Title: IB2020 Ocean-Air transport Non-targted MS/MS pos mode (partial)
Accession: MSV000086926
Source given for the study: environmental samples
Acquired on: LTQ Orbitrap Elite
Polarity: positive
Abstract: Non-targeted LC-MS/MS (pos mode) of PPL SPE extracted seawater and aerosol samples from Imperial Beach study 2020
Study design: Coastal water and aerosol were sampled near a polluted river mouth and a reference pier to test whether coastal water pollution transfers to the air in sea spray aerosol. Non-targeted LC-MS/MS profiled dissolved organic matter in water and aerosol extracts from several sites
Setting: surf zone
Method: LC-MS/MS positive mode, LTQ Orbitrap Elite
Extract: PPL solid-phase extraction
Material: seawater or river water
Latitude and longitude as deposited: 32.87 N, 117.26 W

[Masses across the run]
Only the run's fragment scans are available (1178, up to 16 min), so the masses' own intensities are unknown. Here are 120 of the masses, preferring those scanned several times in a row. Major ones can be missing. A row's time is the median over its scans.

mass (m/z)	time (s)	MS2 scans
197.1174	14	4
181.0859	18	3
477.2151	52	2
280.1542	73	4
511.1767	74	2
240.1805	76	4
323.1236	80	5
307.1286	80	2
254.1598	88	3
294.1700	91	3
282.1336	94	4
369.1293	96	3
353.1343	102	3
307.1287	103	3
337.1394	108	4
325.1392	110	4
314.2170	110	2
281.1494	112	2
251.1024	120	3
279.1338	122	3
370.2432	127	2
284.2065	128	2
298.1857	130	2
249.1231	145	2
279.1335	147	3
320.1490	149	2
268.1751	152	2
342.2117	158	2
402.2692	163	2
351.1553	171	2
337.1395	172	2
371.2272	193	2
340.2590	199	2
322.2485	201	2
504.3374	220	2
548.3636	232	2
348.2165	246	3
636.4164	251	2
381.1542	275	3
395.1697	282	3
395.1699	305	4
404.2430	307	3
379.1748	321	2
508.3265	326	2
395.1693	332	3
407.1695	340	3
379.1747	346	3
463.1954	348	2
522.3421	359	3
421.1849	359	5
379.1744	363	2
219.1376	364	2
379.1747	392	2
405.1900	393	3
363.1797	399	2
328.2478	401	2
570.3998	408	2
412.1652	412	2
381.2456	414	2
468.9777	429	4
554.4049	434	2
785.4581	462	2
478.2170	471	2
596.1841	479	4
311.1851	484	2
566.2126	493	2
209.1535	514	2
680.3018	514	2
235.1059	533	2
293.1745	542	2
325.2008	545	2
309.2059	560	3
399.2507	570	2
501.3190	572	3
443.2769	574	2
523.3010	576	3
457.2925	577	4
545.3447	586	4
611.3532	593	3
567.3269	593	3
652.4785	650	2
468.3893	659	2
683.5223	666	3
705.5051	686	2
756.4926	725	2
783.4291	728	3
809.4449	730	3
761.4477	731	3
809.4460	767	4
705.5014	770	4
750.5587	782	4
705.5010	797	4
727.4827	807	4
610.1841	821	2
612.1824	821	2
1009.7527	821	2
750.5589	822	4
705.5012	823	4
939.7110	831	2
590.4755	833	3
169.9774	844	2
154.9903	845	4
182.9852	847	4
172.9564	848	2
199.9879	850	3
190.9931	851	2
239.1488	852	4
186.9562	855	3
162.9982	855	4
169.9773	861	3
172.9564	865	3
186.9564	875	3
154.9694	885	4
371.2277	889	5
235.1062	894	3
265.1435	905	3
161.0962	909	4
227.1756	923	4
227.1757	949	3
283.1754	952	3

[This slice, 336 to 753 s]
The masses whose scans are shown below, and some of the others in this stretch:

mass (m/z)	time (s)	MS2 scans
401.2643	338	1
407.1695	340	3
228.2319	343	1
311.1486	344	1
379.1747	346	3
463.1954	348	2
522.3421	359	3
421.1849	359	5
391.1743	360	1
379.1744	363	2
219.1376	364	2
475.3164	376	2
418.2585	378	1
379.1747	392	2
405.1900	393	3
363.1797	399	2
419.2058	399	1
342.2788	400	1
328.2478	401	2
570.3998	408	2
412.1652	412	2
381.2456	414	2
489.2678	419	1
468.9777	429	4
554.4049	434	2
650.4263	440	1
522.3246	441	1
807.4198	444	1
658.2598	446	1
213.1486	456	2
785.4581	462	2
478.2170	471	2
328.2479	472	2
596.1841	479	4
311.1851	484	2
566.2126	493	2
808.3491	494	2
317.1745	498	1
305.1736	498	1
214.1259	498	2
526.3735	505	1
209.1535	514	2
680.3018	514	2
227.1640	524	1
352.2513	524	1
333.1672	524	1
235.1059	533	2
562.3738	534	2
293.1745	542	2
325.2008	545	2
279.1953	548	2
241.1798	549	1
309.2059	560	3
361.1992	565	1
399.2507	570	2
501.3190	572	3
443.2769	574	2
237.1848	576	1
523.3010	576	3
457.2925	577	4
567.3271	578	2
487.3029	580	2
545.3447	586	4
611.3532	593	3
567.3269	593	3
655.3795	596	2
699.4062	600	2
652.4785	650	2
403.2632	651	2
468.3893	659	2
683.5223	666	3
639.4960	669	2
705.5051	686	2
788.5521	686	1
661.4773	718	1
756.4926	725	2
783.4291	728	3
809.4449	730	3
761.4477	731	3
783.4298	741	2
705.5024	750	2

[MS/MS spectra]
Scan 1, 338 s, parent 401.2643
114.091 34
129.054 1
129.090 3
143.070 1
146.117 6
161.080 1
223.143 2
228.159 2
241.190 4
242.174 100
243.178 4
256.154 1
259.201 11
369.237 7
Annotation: C20H37N2O6+; most likely C20H36N2O6 as [M+H]+. No structure assigned.
Chance of each structure for C20H36N2O6 [M+H]+:
- COC(=O)CCCCCNC(=O)CCCCCNC(=O)CCCCC(=O)OC (in silico), p=14%
- other, p=86%
Peaks:
- m/z 369.237 C19H33N2O5+ (CH4O lost)
- m/z 259.201 C13H27N2O3+
- m/z 242.174 C13H24NO3+
- m/z 241.190 C13H25N2O2+
- m/z 146.117 C7H16NO2+
- m/z 114.091 C6H12NO+

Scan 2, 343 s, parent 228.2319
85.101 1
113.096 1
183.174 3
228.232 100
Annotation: Composition C14H30NO+; not identified further.
Peaks:
- m/z 228.232 C14H30NO+ precursor
- m/z 183.174 C12H23O+ (C2H7N lost)
- m/z 113.096 C7H13O+
- m/z 85.101 C6H13+

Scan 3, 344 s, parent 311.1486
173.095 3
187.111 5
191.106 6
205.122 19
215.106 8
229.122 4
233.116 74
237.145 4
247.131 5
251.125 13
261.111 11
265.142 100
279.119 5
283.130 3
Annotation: C16H23O6+; most likely C16H22O6 as [M+H]+. No structure assigned.
Peaks:
- m/z 265.142 C15H21O4+ (CH2O2 lost)
- m/z 261.111 C15H17O4+
- m/z 247.131 C15H19O3+ (CH2O2 + H2O lost)
- m/z 233.116 C14H17O3+ (C2H6O3 lost)
- m/z 215.106 C14H15O2+
- m/z 205.122 C13H17O2+
- m/z 191.106 C12H15O2+
- m/z 187.111 C13H15O+

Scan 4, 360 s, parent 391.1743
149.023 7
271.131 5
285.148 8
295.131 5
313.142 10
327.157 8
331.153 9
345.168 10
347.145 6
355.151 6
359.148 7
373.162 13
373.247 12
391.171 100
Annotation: C21H27O7+; most likely C21H26O7 as [M+H]+. No structure assigned.
Peaks:
- m/z 391.171 C21H27O7+ precursor
- m/z 373.162 C21H25O6+ (H2O lost)
- m/z 359.148 C20H23O6+ (CH4O lost)
- m/z 355.151 C21H23O5+ (2 H2O lost)
- m/z 345.168 C20H25O5+ (CH2O2 lost)
- m/z 331.153 C19H23O5+ (C2H4O2 lost)
- m/z 327.157 C20H23O4+ (CH2O2 + H2O lost)
- m/z 313.142 C19H21O4+ (C2H6O3 lost)
- m/z 295.131 C19H19O3+
- m/z 285.148 C18H21O3+
- m/z 271.131 C17H19O3+
- m/z 149.023 C8H5O3+

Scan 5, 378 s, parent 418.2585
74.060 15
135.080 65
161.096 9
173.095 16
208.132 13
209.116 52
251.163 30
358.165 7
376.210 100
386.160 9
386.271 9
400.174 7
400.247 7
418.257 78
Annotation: C24H36NO5+; most likely C24H35NO5 as [M+H]+. No structure assigned.
Chance of each structure for C24H35NO5 [M+H]+:
- CC(C)OCC(O)COc1ccc(C(C)(C)c2ccc(OCC(O)CN)cc2)cc1 (in silico), p=14%
- other, p=86%
Peaks:
- m/z 418.257 C24H36NO5+ precursor
- m/z 400.247 C24H34NO4+ (H2O lost)
- m/z 376.210 C21H30NO5+ (C3H6 lost)
- m/z 251.163 C15H23O3+
- m/z 209.116 C12H17O3+
- m/z 208.132 C12H18NO2+
- m/z 173.095 C12H13O+
- m/z 161.096 C11H13O+
- m/z 135.080 C9H11O+
- m/z 74.060 C3H8NO+

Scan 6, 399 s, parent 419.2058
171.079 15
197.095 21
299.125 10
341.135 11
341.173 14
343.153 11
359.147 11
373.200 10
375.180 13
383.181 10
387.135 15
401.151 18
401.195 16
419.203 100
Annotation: Composition C23H31O7+; not identified further.
Chance of each structure for C23H30O7 [M+H]+:
- CCOC1CC(C(=O)OC)C2(C)CCC3C(=O)OC(c4ccoc4)CC3(C)C2C1=O, p=29%
- other, p=71%
Peaks:
- m/z 419.203 C23H31O7+ precursor
- m/z 401.195 C23H29O6+ (H2O lost)
- m/z 375.180 C21H27O6+ (C2H4O lost)
- m/z 373.200 C22H29O5+ (CH2O2 lost)
- m/z 359.147 C20H23O6+ (C3H8O lost)
- m/z 343.153 C20H23O5+ (C3H8O2 lost)
- m/z 341.173 C21H25O4+ (C2H6O3 lost)
- m/z 341.135 C20H21O5+
- m/z 197.095 C14H13O+
- m/z 171.079 C12H11O+

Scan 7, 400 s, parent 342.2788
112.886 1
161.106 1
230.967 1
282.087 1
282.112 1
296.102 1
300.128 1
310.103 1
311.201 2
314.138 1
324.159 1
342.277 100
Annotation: Ion formula probably C23H36NO+. This ion alone may not settle the call.

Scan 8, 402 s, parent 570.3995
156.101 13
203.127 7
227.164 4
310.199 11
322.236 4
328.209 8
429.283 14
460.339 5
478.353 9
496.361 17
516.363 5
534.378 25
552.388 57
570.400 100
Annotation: C31H56NO8+; most likely C31H55NO8 as [M+H]+. No structure assigned.
Peaks:
- m/z 570.400 C31H56NO8+ precursor
- m/z 552.388 C31H54NO7+ (H2O lost)
- m/z 534.378 C31H52NO6+ (2 H2O lost)
- m/z 496.361 C28H50NO6+ (C3H6O2 lost)
- m/z 460.339 C28H46NO4+
- m/z 429.283 C23H41O7+
- m/z 328.209 C17H30NO5+
- m/z 322.236 C19H32NO3+
- m/z 310.199 C17H28NO4+
- m/z 227.164 C13H23O3+
- m/z 203.127 C10H19O4+
- m/z 156.101 C8H14NO2+

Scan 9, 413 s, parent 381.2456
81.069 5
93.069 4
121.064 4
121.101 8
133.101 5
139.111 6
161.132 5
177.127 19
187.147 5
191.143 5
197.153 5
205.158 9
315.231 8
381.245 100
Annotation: The ion is best explained as C22H37O3S+.
Peaks:
- m/z 381.245 C22H37O3S+ precursor
- m/z 315.231 C21H31O2+
- m/z 205.158 C14H21O+
- m/z 197.153 C12H21O2+
- m/z 191.143 C13H19O+
- m/z 187.147 C14H19+
- m/z 177.127 C12H17O+
- m/z 161.132 C12H17+
- m/z 139.111 C9H15O+
- m/z 133.101 C10H13+
- m/z 121.101 C9H13+
- m/z 121.064 C8H9O+
- m/z 93.069 C7H9+
- m/z 81.069 C6H9+

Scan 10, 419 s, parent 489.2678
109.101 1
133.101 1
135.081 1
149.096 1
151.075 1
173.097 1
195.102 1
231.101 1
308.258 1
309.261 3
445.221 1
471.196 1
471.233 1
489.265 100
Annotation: Ion formula probably C22H42NaO10+. This ion alone may not settle the call.

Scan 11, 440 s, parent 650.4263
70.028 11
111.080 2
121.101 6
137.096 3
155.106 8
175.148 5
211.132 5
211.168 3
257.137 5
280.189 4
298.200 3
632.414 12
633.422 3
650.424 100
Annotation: Composition C36H60NO9+; not identified further.
Peaks:
- m/z 650.424 C36H60NO9+ precursor
- m/z 633.422 C36H59NO8+•
- m/z 632.414 C36H58NO8+ (H2O lost)
- m/z 298.200 C16H28NO4+
- m/z 280.189 C16H26NO3+
- m/z 257.137 C13H21O5+
- m/z 211.168 C13H23O2+
- m/z 211.132 C12H19O3+
- m/z 175.148 C13H19+
- m/z 155.106 C9H15O2+
- m/z 137.096 C9H13O+
- m/z 121.101 C9H13+
- m/z 111.080 C7H11O+
- m/z 70.028 C3H4NO+

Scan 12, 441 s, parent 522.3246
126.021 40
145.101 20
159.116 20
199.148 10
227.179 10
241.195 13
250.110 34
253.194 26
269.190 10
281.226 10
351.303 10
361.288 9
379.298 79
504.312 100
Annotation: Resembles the [M+H-2H2O]+ spectrum of Taurocholic acid (CC(CCC(=O)NCCS(=O)(=O)O)C1CCC2C3C(O)CC4CC(O)CCC4(C)C3CC(O)C12C, m/z 480.2778); the precursor differs by +C3H6. That gives C29H48NO5S+. The link is tentative.
Peaks:
- m/z 504.312 C29H46NO4S+ (H2O lost)
- m/z 379.298 C27H39O+
- m/z 361.288 C27H37+
- m/z 281.226 C21H29+
- m/z 269.190 C19H25O+
- m/z 253.194 C19H25+
- m/z 250.110 C10H20NO4S+
- m/z 241.195 C18H25+
- m/z 227.179 C17H23+
- m/z 199.148 C15H19+
- m/z 159.116 C12H15+
- m/z 145.101 C11H13+
- m/z 126.021 C2H8NO3S+

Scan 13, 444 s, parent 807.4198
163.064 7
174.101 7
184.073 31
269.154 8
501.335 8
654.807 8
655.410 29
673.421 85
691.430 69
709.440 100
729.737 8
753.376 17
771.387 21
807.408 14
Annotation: Neutral losses: H3PO4 to 709.440. Low-mass fragments fit 174.101 C10H12N3+.

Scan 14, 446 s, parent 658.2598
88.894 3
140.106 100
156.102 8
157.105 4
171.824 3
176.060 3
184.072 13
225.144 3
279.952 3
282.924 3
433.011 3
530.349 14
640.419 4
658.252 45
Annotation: Low-mass fragments fit 156.102 C8H14NO2+, 140.106 C8H14NO+.

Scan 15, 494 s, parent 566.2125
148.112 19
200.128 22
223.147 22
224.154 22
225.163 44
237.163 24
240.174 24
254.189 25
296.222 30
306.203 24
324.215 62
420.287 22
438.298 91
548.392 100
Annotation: Low-mass fragments fit 148.112 C10H14N+.

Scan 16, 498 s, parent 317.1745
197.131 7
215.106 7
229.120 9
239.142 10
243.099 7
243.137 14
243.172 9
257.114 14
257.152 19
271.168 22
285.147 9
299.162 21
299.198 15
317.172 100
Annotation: Composition C19H25O4+; not identified further.
Peaks:
- m/z 317.172 C19H25O4+ precursor
- m/z 299.162 C19H23O3+ (H2O lost)
- m/z 285.147 C18H21O3+ (CH4O lost)
- m/z 271.168 C18H23O2+ (CH2O2 lost)
- m/z 257.152 C17H21O2+ (C2H4O2 lost)
- m/z 243.172 C17H23O+ (C2H2O3 lost)
- m/z 243.137 C16H19O2+ (C3H6O2 lost)
- m/z 239.142 C17H19O+ (C2H6O3 lost)
- m/z 215.106 C14H15O2+
- m/z 197.131 C15H17+

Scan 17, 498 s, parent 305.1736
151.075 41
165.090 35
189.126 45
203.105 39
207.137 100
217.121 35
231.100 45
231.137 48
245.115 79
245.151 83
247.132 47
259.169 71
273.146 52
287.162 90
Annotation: Composition C18H25O4+; not identified further.
Peaks:
- m/z 287.162 C18H23O3+ (H2O lost)
- m/z 259.169 C17H23O2+ (CH2O2 lost)
- m/z 247.132 C15H19O3+ (C3H6O lost)
- m/z 231.137 C15H19O2+ (C3H6O2 lost)
- m/z 231.100 C14H15O3+ (C4H10O lost)
- m/z 217.121 C14H17O2+ (C4H8O2 lost)
- m/z 207.137 C13H19O2+ (C5H6O2 lost)
- m/z 203.105 C13H15O2+
- m/z 189.126 C13H17O+
- m/z 165.090 C10H13O2+
- m/z 151.075 C9H11O2+

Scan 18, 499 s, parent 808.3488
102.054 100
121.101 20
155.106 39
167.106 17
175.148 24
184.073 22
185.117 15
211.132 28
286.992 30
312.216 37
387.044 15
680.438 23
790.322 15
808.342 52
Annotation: Low-mass fragments fit 167.106 C10H15O2+, 155.106 C9H15O2+, 121.101 C9H13+, 102.054 C4H8NO2+.

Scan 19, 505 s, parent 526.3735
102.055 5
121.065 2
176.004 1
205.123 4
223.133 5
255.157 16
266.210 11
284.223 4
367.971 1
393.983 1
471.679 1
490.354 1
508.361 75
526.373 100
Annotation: Neutral losses: H2O to 508.361. Low-mass fragments fit 102.055 C4H8NO2+.

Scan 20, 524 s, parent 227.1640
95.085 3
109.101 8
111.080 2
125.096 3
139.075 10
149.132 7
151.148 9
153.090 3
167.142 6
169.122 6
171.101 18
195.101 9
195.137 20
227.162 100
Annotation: Composition C13H23O3+; not identified further.
Peaks:
- m/z 227.162 C13H23O3+ precursor
- m/z 195.137 C12H19O2+ (CH4O lost)
- m/z 171.101 C9H15O3+ (C4H8 lost)
- m/z 169.122 C10H17O2+ (C3H6O lost)
- m/z 167.142 C11H19O+ (C2H4O2 lost)
- m/z 153.090 C9H13O2+ (C4H10O lost)
- m/z 151.148 C11H19+ (C2H4O3 lost)
- m/z 149.132 C11H17+ (C2H6O3 lost)
- m/z 139.075 C8H11O2+ (C5H12O lost)
- m/z 125.096 C8H13O+
- m/z 111.080 C7H11O+
- m/z 109.101 C8H13+
- m/z 95.085 C7H11+

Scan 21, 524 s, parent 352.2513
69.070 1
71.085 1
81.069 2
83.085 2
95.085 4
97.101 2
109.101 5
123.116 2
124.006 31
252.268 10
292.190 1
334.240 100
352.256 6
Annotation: C17H38NO4S+; most likely C17H37NO4S as [M+H]+. No structure assigned.
Peaks:
- m/z 334.240 C17H36NO3S+ (H2O lost)
- m/z 252.268 C17H34N+
- m/z 124.006 C2H6NO3S+
- m/z 109.101 C8H13+

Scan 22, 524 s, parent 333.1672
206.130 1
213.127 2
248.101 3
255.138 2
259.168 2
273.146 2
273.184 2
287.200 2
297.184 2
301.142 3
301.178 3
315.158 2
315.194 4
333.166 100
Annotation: Ion formula probably C17H26NaO5+.
Peaks:
- m/z 333.166 C17H26NaO5+ precursor
- m/z 273.146 C15H22NaO3+ (C2H4O2 lost)
- m/z 259.168 C17H23O2+
- m/z 255.138 C17H19O2+
- m/z 248.101 C12H17NaO4+•
- m/z 213.127 C15H17O+
- m/z 206.130 C13H18O2+•

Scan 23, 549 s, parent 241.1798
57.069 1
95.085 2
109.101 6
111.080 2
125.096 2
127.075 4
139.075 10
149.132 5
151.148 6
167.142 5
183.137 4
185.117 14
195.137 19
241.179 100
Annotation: Composition C14H25O3+; not identified further.
Peaks:
- m/z 241.179 C14H25O3+ precursor
- m/z 195.137 C12H19O2+ (C2H6O lost)
- m/z 185.117 C10H17O3+ (C4H8 lost)
- m/z 183.137 C11H19O2+ (C3H6O lost)
- m/z 167.142 C11H19O+ (C3H6O2 lost)
- m/z 151.148 C11H19+ (C3H6O3 lost)
- m/z 149.132 C11H17+ (C3H8O3 lost)
- m/z 139.075 C8H11O2+
- m/z 127.075 C7H11O2+
- m/z 125.096 C8H13O+
- m/z 111.080 C7H11O+
- m/z 109.101 C8H13+
- m/z 95.085 C7H11+
- m/z 57.069 C4H9+

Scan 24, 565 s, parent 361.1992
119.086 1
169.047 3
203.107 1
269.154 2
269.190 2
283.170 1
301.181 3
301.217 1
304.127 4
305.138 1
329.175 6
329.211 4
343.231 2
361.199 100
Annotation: No confident match or formula.

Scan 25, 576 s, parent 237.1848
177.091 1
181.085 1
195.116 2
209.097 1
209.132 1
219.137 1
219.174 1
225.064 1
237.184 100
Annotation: Ion formula probably C15H25O2+. This ion alone may not settle the call.

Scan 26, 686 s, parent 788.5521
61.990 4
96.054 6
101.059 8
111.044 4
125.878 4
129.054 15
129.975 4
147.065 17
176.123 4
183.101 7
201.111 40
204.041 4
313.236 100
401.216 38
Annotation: C42H78NO12+; most likely C42H74O12 as [M+NH4]+. No structure assigned.
Peaks:
- m/z 401.216 C20H33O8+
- m/z 313.236 C18H33O4+
- m/z 201.111 C10H17O4+
- m/z 183.101 C10H15O3+
- m/z 147.065 C6H11O4+
- m/z 129.054 C6H9O3+
- m/z 101.059 C5H9O2+

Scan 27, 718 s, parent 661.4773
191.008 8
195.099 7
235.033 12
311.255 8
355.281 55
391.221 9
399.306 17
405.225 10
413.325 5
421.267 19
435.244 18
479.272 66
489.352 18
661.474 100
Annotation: Ion formula probably C36H66N2NaO7+. This scan alone may not settle the call.
Chance of each structure for C36H66N2O7 [M+Na]+:
- CC(C)CCCCCCCC=CCCC(=O)OC(CCCCCCCCCCC(C)C)CC(=O)NCC(=O)NC(CO)C(=O)O, p=28%
- CCCCCC=CCCCCCCCC(=O)OC(CCCCCCCC)CCCCCCC(=O)NCC(=O)NC(CO)C(=O)O, p=7%
- other, p=65%
Peaks:
- m/z 661.474 C36H66N2NaO7+ precursor
- m/z 479.272 C23H40N2NaO7+
- m/z 435.244 C21H36N2NaO6+
- m/z 413.325 C24H45O5+
- m/z 399.306 C21H44NaO5+
- m/z 355.281 C19H40NaO4+
- m/z 311.255 C17H36NaO3+
- m/z 195.099 C9H16NaO3+

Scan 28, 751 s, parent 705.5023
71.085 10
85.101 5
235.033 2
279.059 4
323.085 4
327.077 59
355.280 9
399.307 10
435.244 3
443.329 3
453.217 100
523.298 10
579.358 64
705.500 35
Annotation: Ion formula probably C45H70O4P+. This scan alone may not settle the call.
Peaks:
- m/z 705.500 C45H70O4P+ precursor
- m/z 579.358 C36H52O4P+
- m/z 453.217 C27H34O4P+
- m/z 327.077 C18H16O4P+
- m/z 85.101 C6H13+
- m/z 71.085 C5H11+

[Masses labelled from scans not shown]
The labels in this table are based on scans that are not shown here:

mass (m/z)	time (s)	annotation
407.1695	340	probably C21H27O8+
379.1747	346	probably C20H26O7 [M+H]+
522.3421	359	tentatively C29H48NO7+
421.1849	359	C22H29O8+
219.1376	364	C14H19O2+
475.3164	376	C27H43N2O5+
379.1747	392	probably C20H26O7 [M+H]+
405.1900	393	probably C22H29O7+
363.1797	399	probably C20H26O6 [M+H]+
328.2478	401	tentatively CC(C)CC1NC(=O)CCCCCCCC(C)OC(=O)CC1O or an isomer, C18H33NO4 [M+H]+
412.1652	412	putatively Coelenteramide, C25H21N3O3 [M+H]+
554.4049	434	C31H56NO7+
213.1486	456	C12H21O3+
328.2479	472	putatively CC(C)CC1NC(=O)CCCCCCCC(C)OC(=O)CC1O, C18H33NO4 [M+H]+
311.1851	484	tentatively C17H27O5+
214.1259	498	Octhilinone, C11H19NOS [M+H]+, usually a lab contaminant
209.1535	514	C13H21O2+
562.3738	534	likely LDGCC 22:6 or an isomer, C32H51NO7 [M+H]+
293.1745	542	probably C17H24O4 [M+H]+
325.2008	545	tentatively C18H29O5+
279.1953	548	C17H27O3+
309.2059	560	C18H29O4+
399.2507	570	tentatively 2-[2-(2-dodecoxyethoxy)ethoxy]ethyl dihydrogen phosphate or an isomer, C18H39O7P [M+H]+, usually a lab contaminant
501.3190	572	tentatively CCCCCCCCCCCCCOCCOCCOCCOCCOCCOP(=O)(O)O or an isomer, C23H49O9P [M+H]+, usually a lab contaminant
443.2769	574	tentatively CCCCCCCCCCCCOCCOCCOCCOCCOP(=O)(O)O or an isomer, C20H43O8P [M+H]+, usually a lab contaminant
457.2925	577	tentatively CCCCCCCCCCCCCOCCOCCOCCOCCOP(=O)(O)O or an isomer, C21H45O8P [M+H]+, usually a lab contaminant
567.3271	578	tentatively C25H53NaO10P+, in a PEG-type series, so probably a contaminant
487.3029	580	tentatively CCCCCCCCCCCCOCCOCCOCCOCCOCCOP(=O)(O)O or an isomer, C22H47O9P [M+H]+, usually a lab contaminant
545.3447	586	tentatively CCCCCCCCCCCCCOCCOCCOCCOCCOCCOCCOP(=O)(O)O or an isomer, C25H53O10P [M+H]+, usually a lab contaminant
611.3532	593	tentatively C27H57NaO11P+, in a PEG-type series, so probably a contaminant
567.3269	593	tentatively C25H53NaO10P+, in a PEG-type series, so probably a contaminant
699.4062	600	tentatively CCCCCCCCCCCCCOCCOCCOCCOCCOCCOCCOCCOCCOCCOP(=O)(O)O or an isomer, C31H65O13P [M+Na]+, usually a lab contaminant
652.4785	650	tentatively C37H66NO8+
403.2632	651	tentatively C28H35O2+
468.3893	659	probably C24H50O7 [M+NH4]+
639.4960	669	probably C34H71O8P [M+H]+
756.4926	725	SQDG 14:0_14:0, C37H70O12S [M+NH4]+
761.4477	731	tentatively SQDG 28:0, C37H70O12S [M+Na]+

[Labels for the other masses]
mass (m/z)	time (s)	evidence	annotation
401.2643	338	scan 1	probably C20H36N2O6 [M+H]+
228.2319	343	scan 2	C14H30NO+
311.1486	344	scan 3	probably C16H22O6 [M+H]+
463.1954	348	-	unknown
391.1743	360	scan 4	probably C21H26O7 [M+H]+
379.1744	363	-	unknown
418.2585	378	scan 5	probably C24H35NO5 [M+H]+
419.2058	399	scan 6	C23H31O7+
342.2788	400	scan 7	tentatively C23H36NO+
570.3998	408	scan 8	probably C31H55NO8 [M+H]+
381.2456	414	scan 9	C22H37O3S+
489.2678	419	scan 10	tentatively C22H42NaO10+
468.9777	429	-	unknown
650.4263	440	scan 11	C36H60NO9+
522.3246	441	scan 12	C29H48NO5S+
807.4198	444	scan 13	unknown
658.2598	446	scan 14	unknown
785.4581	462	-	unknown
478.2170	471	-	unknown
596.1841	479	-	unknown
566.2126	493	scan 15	unknown
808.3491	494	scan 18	unknown
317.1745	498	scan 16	C19H25O4+
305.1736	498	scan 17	C18H25O4+
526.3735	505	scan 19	unknown
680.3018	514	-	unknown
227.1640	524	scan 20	C13H23O3+
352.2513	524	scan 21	probably C17H37NO4S [M+H]+
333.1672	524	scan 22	tentatively C17H26NaO5+
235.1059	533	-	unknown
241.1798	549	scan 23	C14H25O3+
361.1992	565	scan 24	unknown
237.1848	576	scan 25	tentatively C15H25O2+
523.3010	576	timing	probably [M+Na]+ of the molecule that gives 501.3190 (tentatively CCCCCCCCCCCCCOCCOCCOCCOCCOCCOP(=O)(O)O or an isomer), usually a lab contaminant
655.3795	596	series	likely a PEG-type polymer or detergent, one of a series 44.026 Da apart in neutral mass
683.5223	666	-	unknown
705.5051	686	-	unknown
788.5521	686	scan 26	probably C42H74O12 [M+NH4]+
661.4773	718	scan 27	tentatively C36H66N2NaO7+
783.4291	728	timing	probably [M+2Na-H]+ of the molecule that gives 756.4926 (SQDG 14:0_14:0)
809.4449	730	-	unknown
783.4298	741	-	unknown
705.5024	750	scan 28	tentatively C45H70O4P+

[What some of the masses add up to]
- At 572 s, 2 masses probably come from one molecule, tentatively CCCCCCCCCCCCCOCCOCCOCCOCCOCCOP(=O)(O)O or an isomer (C23H49O9P), usually a lab contaminant: 501.3190 [M+H]+ and 523.3010 [M+Na]+.
- At 725 s, 2 masses probably come from one molecule, SQDG 14:0_14:0 (C37H70O12S): 756.4926 [M+NH4]+ and 783.4291 [M+2Na-H]+.